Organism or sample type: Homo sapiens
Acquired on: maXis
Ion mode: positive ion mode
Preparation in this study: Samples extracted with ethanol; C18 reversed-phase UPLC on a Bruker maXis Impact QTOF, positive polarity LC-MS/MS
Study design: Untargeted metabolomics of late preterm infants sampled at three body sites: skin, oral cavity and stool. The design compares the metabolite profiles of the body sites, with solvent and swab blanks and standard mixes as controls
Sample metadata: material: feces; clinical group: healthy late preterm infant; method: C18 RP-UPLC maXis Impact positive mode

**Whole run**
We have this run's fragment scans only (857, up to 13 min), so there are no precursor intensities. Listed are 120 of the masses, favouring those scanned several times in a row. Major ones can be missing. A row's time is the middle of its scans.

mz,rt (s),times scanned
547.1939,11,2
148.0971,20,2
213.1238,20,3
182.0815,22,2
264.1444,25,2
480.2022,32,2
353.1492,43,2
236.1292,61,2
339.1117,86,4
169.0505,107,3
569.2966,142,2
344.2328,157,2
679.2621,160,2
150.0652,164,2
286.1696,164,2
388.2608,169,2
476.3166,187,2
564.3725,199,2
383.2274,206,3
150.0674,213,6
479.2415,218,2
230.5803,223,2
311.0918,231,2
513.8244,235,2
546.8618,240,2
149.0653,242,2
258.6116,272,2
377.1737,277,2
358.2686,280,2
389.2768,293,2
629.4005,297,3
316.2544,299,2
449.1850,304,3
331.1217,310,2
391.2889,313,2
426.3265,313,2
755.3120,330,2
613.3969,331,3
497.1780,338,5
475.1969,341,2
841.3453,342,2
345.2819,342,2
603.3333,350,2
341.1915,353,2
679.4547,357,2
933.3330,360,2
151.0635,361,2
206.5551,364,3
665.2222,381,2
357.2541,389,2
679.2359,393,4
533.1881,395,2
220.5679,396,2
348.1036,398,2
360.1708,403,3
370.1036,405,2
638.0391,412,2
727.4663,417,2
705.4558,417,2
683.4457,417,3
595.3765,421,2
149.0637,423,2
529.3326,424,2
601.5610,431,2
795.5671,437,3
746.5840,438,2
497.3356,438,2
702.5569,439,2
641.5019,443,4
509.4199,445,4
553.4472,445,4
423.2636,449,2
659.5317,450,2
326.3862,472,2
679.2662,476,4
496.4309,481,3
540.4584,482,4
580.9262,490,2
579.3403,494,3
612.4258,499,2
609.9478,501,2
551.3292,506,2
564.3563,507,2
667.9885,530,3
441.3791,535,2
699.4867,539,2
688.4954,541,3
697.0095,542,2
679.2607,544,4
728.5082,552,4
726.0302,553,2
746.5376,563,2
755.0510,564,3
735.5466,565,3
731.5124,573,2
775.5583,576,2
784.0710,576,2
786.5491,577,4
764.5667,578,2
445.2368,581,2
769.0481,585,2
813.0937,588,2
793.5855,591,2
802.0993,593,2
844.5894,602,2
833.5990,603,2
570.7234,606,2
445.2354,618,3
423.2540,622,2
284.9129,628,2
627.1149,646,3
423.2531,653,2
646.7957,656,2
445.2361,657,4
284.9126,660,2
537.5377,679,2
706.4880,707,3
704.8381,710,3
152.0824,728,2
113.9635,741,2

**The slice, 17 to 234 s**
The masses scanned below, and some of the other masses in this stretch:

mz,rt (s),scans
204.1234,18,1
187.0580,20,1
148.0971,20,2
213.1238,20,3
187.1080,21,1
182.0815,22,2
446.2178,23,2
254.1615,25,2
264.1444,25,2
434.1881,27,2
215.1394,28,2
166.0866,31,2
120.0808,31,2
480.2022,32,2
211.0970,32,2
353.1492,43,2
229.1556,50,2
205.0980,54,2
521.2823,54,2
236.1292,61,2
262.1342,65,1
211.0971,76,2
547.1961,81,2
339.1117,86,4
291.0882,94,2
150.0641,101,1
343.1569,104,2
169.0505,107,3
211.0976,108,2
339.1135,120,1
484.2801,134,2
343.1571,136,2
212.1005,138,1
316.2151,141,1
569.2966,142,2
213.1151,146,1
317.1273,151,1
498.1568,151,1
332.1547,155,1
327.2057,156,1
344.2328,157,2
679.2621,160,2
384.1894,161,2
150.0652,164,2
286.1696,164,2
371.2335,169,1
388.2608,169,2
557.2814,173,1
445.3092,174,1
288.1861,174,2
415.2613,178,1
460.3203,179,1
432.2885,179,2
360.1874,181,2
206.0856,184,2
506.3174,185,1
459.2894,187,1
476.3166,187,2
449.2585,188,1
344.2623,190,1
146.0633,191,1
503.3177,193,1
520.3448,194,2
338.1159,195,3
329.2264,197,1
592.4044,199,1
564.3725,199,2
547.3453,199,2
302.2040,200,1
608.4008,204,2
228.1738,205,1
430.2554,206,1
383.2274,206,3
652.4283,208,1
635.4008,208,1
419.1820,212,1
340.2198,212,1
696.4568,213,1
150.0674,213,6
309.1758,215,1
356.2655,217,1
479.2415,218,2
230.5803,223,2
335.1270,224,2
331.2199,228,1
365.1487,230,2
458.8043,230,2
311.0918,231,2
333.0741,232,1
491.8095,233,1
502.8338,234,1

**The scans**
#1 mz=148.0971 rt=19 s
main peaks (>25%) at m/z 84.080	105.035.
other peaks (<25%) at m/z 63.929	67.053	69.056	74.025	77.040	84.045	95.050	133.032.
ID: Ion formula C6H14NO3+; adduct and structure open. Estimated probability 0.99. Likely class: Carboxylic acids and derivatives.
Annotated peaks:
- 67.053 = C5H7+
- 74.025 = C2H4NO2+ loss of C4H10O
- 77.040 = C6H5+
- 84.045 = C4H6NO+
- 84.080 = C5H10N+ loss of CH2O2 + H2O
- 95.050 = C6H7O+ loss of 2 H2O + NH3

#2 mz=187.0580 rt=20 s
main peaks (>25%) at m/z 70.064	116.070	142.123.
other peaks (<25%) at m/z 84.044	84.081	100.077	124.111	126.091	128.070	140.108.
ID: Formula: undetermined. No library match.

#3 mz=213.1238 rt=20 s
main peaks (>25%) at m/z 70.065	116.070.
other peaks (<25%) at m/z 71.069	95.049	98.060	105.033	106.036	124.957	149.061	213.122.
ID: [M+H]+ of C10H16N2O3; probably Pro-Pro, O=C(O)C1CCCN1C(=O)C1CCCN1 or a near isomer. Estimated probability 0.72. Likely class: Carboxylic acids and derivatives.
Annotated peaks:
- 70.065 = C4H8N+
- 105.033 = C7H5O+
- 116.070 = C5H10NO2+ loss of C5H7NO
- 149.061 = C9H9O2+
- 213.122 = C10H17N2O3+ (precursor)

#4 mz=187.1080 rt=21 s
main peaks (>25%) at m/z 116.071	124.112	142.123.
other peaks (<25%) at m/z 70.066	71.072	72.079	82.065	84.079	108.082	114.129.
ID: C8H15N2O3+; most likely C8H14N2O3 as [M+H]+. No structure assigned. Some main peaks are unassigned, so the spectrum may be mixed.

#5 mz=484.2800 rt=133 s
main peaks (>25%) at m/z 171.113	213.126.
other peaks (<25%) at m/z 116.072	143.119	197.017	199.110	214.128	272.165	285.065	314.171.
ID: C22H38N5O7+; most likely C22H37N5O7 as [M+H]+. No structure assigned. A better scan would help confirm this. Estimated probability 0.78.
Annotated peaks:
- 116.072 = C5H10NO2+
- 143.119 = C7H15N2O+
- 171.113 = C8H15N2O2+
- 213.126 = C15H17O+
- 272.165 = C17H22NO2+
- 314.171 = C14H24N3O5+
Ranked candidates for C22H37N5O7 [M+H]+:
- CC(N)C(=O)NC(C(=O)NC(C(=O)N1CCCC1C(=O)N1CCCC1C(=O)O)C(C)O)C(C)C (in silico) (12%)
- other (88%)

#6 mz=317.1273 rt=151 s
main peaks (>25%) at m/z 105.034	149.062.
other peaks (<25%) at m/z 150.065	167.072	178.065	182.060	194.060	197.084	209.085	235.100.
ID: Ion formula probably C18H19O5+. The selected precursor is its M+2 isotope peak.

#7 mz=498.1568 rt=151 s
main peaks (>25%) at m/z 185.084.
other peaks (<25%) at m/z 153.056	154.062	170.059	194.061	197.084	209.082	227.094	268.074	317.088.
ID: Ion formula probably C19H29N3NaO9S+. This ion alone may not settle the call. Estimated probability 0.79.
Annotated peaks:
- 197.084 = C7H17O4S+

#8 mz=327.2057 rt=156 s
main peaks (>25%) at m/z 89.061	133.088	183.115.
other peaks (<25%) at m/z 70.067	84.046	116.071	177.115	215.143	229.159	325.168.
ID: Low-mass fragments fit 116.071 C5H10NO2+, 89.061 C4H9O2+, 84.046 C4H6NO+, 70.067 C4H8N+. Possible markers: 89.061 (polyethylene glycol unit), 70.067 (proline immonium). Formula: undetermined. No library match.

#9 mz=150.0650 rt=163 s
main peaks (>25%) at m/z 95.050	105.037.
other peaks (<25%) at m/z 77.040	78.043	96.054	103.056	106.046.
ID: C7H8N3O+; most likely C7H7N3O as [M+H]+. No structure assigned. Some main peaks are unassigned, so the spectrum may be mixed.

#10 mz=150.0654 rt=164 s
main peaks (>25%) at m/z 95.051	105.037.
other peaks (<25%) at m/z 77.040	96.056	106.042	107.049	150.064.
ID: Ion formula probably C7H8N3O+. A better scan would help confirm this. Some main peaks are unassigned, so the spectrum may be mixed.

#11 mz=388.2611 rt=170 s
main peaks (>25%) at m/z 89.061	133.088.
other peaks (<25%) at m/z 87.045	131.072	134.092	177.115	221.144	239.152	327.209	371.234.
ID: Precursor loses NH3 to 371.234. Low-mass fragments fit 89.061 C4H9O2+, 87.045 C4H7O2+. Possible markers: 89.061 (polyethylene glycol unit). Formula: undetermined. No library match.

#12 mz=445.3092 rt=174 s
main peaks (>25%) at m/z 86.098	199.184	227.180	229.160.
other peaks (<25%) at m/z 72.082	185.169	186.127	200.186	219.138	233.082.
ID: C21H41N4O6+; most likely C21H40N4O6 as [M+H]+. No structure assigned. Estimated probability 0.95.
Annotated peaks:
- 72.082 = C4H10N+
- 86.098 = C5H12N+
- 186.127 = C13H16N+
- 219.138 = C14H19O2+
- 227.180 = C17H23+
- 229.160 = C16H21O+

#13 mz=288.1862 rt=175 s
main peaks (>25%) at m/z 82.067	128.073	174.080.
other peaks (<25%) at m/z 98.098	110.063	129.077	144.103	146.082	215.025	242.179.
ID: Low-mass fragments fit 98.098 C6H12N+, 82.067 C5H8N+. Formula: undetermined. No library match.

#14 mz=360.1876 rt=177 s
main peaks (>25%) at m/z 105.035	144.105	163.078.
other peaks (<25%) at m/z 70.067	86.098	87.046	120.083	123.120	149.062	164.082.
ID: Low-mass fragments fit 86.098 C5H12N+, 70.067 C4H8N+. Formula: undetermined. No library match.

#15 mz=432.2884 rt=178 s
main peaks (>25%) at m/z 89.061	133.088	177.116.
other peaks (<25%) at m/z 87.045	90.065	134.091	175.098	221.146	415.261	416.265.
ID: Ion formula probably C24H38N3O4+. A better scan would help confirm this. Estimated probability 0.67.
Annotated peaks:
- 87.045 = C4H7O2+
- 415.261 = C24H35N2O4+ loss of NH3

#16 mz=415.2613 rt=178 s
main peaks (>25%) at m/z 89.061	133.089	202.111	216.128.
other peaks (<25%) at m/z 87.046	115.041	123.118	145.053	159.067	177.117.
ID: Low-mass fragments fit 123.118 C9H15+, 89.061 C4H9O2+. Possible markers: 89.061 (polyethylene glycol unit). Formula: undetermined. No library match.

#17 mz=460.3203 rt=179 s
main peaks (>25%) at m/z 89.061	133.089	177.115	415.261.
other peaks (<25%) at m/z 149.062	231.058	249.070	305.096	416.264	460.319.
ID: Precursor loses C2H7N to 415.261. Low-mass fragments fit 89.061 C4H9O2+. Possible markers: 89.061 (polyethylene glycol unit). Formula: undetermined. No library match.

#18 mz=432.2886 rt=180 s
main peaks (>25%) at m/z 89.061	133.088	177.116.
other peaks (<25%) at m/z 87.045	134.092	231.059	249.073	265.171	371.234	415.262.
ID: Ion formula probably C24H38N3O4+. A better scan would help confirm this. Estimated probability 0.72.
Annotated peaks:
- 87.045 = C4H7O2+
- 371.234 = C22H31N2O3+ loss of C2H7NO
- 415.262 = C24H35N2O4+ loss of NH3

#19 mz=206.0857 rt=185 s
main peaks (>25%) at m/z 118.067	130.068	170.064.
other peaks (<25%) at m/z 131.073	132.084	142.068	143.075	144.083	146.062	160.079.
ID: Precursor loses 2 H2O to 170.064, CH2O2 to 160.079, CH2O2 + H2O to 142.068, C2H2O3 to 132.084. Ranked ion formulas (unconfirmed): C8H16NO3S+, score 0.88. If right, neutral C8H15NO3S, [M+H]+. If C8H16NO3S+: fragment formulas: 170.064 C8H12NOS+, 160.079 C7H14NOS+, 146.062 C6H12NOS+, 144.083 C7H14NS+, 142.068 C7H12NS+, 132.084 C6H14NS+, 130.068 C6H12NS+, 118.067 C5H12NS+. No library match.

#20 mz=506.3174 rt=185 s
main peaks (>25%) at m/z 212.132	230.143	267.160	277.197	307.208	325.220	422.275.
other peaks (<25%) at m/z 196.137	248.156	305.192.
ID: Formula: undetermined. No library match.

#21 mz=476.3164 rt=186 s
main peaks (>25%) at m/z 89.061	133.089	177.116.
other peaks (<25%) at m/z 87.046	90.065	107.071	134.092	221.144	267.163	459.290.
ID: Precursor loses NH3 to 459.290. Low-mass fragments fit 89.061 C4H9O2+. Possible markers: 89.061 (polyethylene glycol unit). Ranked ion formulas (unconfirmed): C23H46N3O5S+, score 0.24. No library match.

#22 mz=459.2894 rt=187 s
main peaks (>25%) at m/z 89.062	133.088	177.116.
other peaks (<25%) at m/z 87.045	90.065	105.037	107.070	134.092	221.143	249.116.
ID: Low-mass fragments fit 89.062 C4H9O2+, 87.045 C4H7O2+. Possible markers: 89.062 (polyethylene glycol unit). Formula: undetermined. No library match.

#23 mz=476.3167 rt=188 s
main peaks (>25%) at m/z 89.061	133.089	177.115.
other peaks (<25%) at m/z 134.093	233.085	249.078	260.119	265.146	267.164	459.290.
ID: Precursor loses NH3 to 459.290. Low-mass fragments fit 89.061 C4H9O2+. Possible markers: 89.061 (polyethylene glycol unit). Ranked ion formulas (unconfirmed): C24H47NO6P+, score 0.31. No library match.

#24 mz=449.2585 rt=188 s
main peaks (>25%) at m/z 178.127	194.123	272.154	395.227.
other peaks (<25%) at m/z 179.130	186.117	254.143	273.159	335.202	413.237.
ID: Precursor loses 2 H2O to 413.237, 3 H2O to 395.227. Ranked ion formulas (unconfirmed): C23H37N4O3S+, score 0.16. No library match.

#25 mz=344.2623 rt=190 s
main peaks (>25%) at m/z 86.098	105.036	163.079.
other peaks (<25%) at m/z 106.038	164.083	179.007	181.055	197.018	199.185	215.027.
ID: Low-mass fragments fit 86.098 C5H12N+. Possible markers: 86.098 (leucine or isoleucine immonium). Ranked ion formulas (unconfirmed): C19H38NO2S+, score 0.17. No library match.

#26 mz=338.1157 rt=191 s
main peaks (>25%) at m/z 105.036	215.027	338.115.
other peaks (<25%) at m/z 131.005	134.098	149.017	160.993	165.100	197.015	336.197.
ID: Ranked ion formulas (unconfirmed): C15H20N3O4S+, score 0.14. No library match.

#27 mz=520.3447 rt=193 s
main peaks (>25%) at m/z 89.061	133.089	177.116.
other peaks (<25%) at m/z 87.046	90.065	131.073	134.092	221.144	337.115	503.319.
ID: Precursor loses NH3 to 503.319. Low-mass fragments fit 89.061 C4H9O2+, 87.046 C4H7O2+. Possible markers: 89.061 (polyethylene glycol unit). Formula: undetermined. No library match.

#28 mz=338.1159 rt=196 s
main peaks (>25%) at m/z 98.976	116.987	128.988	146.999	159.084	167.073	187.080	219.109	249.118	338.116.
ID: Ranked ion formulas (unconfirmed): C15H20N3O4S+, score 0.33. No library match.

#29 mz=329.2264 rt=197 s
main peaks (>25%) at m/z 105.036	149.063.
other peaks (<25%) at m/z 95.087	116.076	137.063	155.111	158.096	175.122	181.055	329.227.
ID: Ranked ion formulas (unconfirmed): C17H33N2O2S+, score 0.16. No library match.

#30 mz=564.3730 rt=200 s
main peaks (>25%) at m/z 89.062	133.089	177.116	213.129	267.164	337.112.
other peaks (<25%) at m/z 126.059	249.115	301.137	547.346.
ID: Precursor loses NH3 to 547.346. Low-mass fragments fit 89.062 C4H9O2+. Possible markers: 89.062 (polyethylene glycol unit). Formula: undetermined. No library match.

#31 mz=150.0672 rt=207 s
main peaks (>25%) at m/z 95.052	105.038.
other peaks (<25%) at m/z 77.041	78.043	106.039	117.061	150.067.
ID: C7H8N3O+; most likely C7H7N3O as [M+H]+. No structure assigned. Some main peaks are unassigned, so the spectrum may be mixed.

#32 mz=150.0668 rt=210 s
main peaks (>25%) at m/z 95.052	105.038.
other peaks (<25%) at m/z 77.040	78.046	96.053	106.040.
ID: C7H8N3O+; most likely C7H7N3O as [M+H]+. No structure assigned. Some main peaks are unassigned, so the spectrum may be mixed.

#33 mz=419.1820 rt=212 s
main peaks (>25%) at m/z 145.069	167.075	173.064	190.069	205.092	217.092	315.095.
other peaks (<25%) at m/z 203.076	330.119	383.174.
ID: Ranked ion formulas (unconfirmed): C22H25F2N2O4+, score 0.87. If right, neutral C22H24F2N2O4, [M+H]+. If C22H25F2N2O4+: assigned product ions: 315.095 C17H13F2N2O2+, 190.069 C8H10F2NO2+. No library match.

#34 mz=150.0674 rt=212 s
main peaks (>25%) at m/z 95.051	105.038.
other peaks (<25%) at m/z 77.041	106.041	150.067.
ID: C7H8N3O+; most likely C7H7N3O as [M+H]+. No structure assigned. Some main peaks are unassigned, so the spectrum may be mixed.

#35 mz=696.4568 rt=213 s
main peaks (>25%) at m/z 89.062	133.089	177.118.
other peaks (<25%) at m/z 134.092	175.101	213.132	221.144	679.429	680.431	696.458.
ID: Precursor loses NH3 to 679.429. Formula: undetermined. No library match.

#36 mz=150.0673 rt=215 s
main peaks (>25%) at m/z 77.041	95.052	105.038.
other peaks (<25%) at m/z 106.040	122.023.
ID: C7H8N3O+; most likely C7H7N3O as [M+H]+. No structure assigned. Some main peaks are unassigned, so the spectrum may be mixed.

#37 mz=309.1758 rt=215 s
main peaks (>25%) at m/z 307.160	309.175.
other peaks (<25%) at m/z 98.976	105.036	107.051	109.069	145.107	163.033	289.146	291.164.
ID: Ranked ion formulas (unconfirmed): C15H25N4OS+, score 0.52. If right, neutral C15H24N4OS, [M+H]+. If C15H25N4OS+: fragments: 291.164 C15H23N4S+, 163.033 C8H7N2S+, 145.107 C5H13N4O+, 105.036 C4H9OS+. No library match.

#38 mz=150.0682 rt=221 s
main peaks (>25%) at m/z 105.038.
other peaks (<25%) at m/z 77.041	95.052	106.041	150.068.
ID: Ion formula probably C7H8N3O+. A better scan would help confirm this. Some main peaks are unassigned, so the spectrum may be mixed.

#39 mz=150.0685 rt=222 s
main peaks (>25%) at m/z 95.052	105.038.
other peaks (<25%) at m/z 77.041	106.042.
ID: Ranked ion formulas (unconfirmed): C4H12N3OS+, score 0.10. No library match.

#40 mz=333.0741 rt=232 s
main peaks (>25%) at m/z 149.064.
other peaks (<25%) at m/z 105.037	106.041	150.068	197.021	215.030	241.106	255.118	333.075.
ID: Ranked ion formulas (unconfirmed): C12H17N2O7S+, score 0.17. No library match.

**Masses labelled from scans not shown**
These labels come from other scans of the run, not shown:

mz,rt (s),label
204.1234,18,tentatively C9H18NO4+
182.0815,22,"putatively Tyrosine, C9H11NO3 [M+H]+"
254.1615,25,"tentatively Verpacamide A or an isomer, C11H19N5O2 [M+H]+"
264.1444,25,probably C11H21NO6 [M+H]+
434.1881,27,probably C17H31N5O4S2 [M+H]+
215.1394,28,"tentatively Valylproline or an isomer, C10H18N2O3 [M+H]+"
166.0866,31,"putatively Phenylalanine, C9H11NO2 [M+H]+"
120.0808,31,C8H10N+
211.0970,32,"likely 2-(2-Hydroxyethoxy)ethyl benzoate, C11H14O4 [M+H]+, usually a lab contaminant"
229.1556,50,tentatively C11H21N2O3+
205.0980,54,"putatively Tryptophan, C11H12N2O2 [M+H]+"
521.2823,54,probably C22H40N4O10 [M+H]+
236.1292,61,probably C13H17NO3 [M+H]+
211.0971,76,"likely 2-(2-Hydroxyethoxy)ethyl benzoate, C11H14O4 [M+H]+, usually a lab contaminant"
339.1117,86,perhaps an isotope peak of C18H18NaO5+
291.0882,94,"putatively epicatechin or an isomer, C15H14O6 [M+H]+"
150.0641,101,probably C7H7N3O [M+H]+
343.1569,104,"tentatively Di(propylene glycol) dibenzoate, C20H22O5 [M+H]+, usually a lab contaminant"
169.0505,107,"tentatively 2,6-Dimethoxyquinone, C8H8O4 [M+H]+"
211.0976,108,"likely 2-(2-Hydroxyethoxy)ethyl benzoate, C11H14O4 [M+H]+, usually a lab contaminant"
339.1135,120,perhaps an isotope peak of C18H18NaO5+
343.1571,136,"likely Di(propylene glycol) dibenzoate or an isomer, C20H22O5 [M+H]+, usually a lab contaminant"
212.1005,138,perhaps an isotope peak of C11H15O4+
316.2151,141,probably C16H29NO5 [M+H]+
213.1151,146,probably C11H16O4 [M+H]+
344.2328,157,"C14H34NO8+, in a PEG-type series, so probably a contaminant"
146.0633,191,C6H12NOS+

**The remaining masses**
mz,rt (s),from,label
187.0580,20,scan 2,unlabelled
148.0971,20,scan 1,C6H14NO3+
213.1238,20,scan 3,"likely Pro-Pro or an isomer, C10H16N2O3 [M+H]+"
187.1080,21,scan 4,probably C8H14N2O3 [M+H]+ (the spectrum may be mixed)
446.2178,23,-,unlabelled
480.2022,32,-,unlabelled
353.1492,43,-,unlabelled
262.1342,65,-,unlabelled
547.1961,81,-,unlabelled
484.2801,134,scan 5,probably C22H37N5O7 [M+H]+
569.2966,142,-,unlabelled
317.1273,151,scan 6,perhaps an isotope peak of C18H19O5+
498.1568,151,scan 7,tentatively C19H29N3NaO9S+
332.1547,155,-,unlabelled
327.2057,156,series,"probably a PEG-type polymer or detergent, one of a series 44.026 Da apart in neutral mass"
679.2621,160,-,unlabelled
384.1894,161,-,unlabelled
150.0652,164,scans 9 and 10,probably C7H7N3O [M+H]+ (the spectrum may be mixed)
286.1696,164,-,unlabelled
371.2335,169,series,"probably a PEG-type polymer or detergent, one of a series 44.026 Da apart in neutral mass"
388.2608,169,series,"probably a PEG-type polymer or detergent, one of a series 44.026 Da apart in neutral mass"
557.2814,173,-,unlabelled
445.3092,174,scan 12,probably C21H40N4O6 [M+H]+
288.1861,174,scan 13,unlabelled
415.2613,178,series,"probably a PEG-type polymer or detergent, one of a series 44.026 Da apart in neutral mass"
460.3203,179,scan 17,unlabelled
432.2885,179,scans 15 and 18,tentatively C24H38N3O4+
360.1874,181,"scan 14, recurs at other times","unlabelled (perhaps background, or a peak's tail)"
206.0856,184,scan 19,unlabelled
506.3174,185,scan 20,unlabelled
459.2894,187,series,"probably a PEG-type polymer or detergent, one of a series 44.026 Da apart in neutral mass"
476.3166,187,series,"probably a PEG-type polymer or detergent, one of a series 44.026 Da apart in neutral mass"
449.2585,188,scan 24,unlabelled
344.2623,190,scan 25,unlabelled
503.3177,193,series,"probably a PEG-type polymer or detergent, one of a series 44.026 Da apart in neutral mass"
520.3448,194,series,"probably a PEG-type polymer or detergent, one of a series 44.026 Da apart in neutral mass"
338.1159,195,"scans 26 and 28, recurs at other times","unlabelled (perhaps background, or a peak's tail)"
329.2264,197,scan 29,unlabelled
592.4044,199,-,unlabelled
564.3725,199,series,"probably a PEG-type polymer or detergent, one of a series 44.026 Da apart in neutral mass"
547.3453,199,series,"probably a PEG-type polymer or detergent, one of a series 44.026 Da apart in neutral mass"
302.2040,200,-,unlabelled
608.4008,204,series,"probably a PEG-type polymer or detergent, one of a series 44.026 Da apart in neutral mass"
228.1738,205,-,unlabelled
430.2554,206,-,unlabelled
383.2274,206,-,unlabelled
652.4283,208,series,"probably a PEG-type polymer or detergent, one of a series 44.026 Da apart in neutral mass"
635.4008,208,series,"probably a PEG-type polymer or detergent, one of a series 44.026 Da apart in neutral mass"
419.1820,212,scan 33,unlabelled
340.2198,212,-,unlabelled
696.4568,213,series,"probably a PEG-type polymer or detergent, one of a series 44.026 Da apart in neutral mass"
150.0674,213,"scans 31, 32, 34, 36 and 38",probably C7H7N3O [M+H]+ (the spectrum may be mixed)
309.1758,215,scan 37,unlabelled
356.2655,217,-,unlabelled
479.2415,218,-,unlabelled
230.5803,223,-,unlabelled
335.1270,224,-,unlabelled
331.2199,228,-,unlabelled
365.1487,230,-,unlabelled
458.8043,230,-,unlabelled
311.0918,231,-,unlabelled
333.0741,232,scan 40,unlabelled
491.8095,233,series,"probably a PEG-type polymer or detergent, one of a series 44.026 Da apart in neutral mass"
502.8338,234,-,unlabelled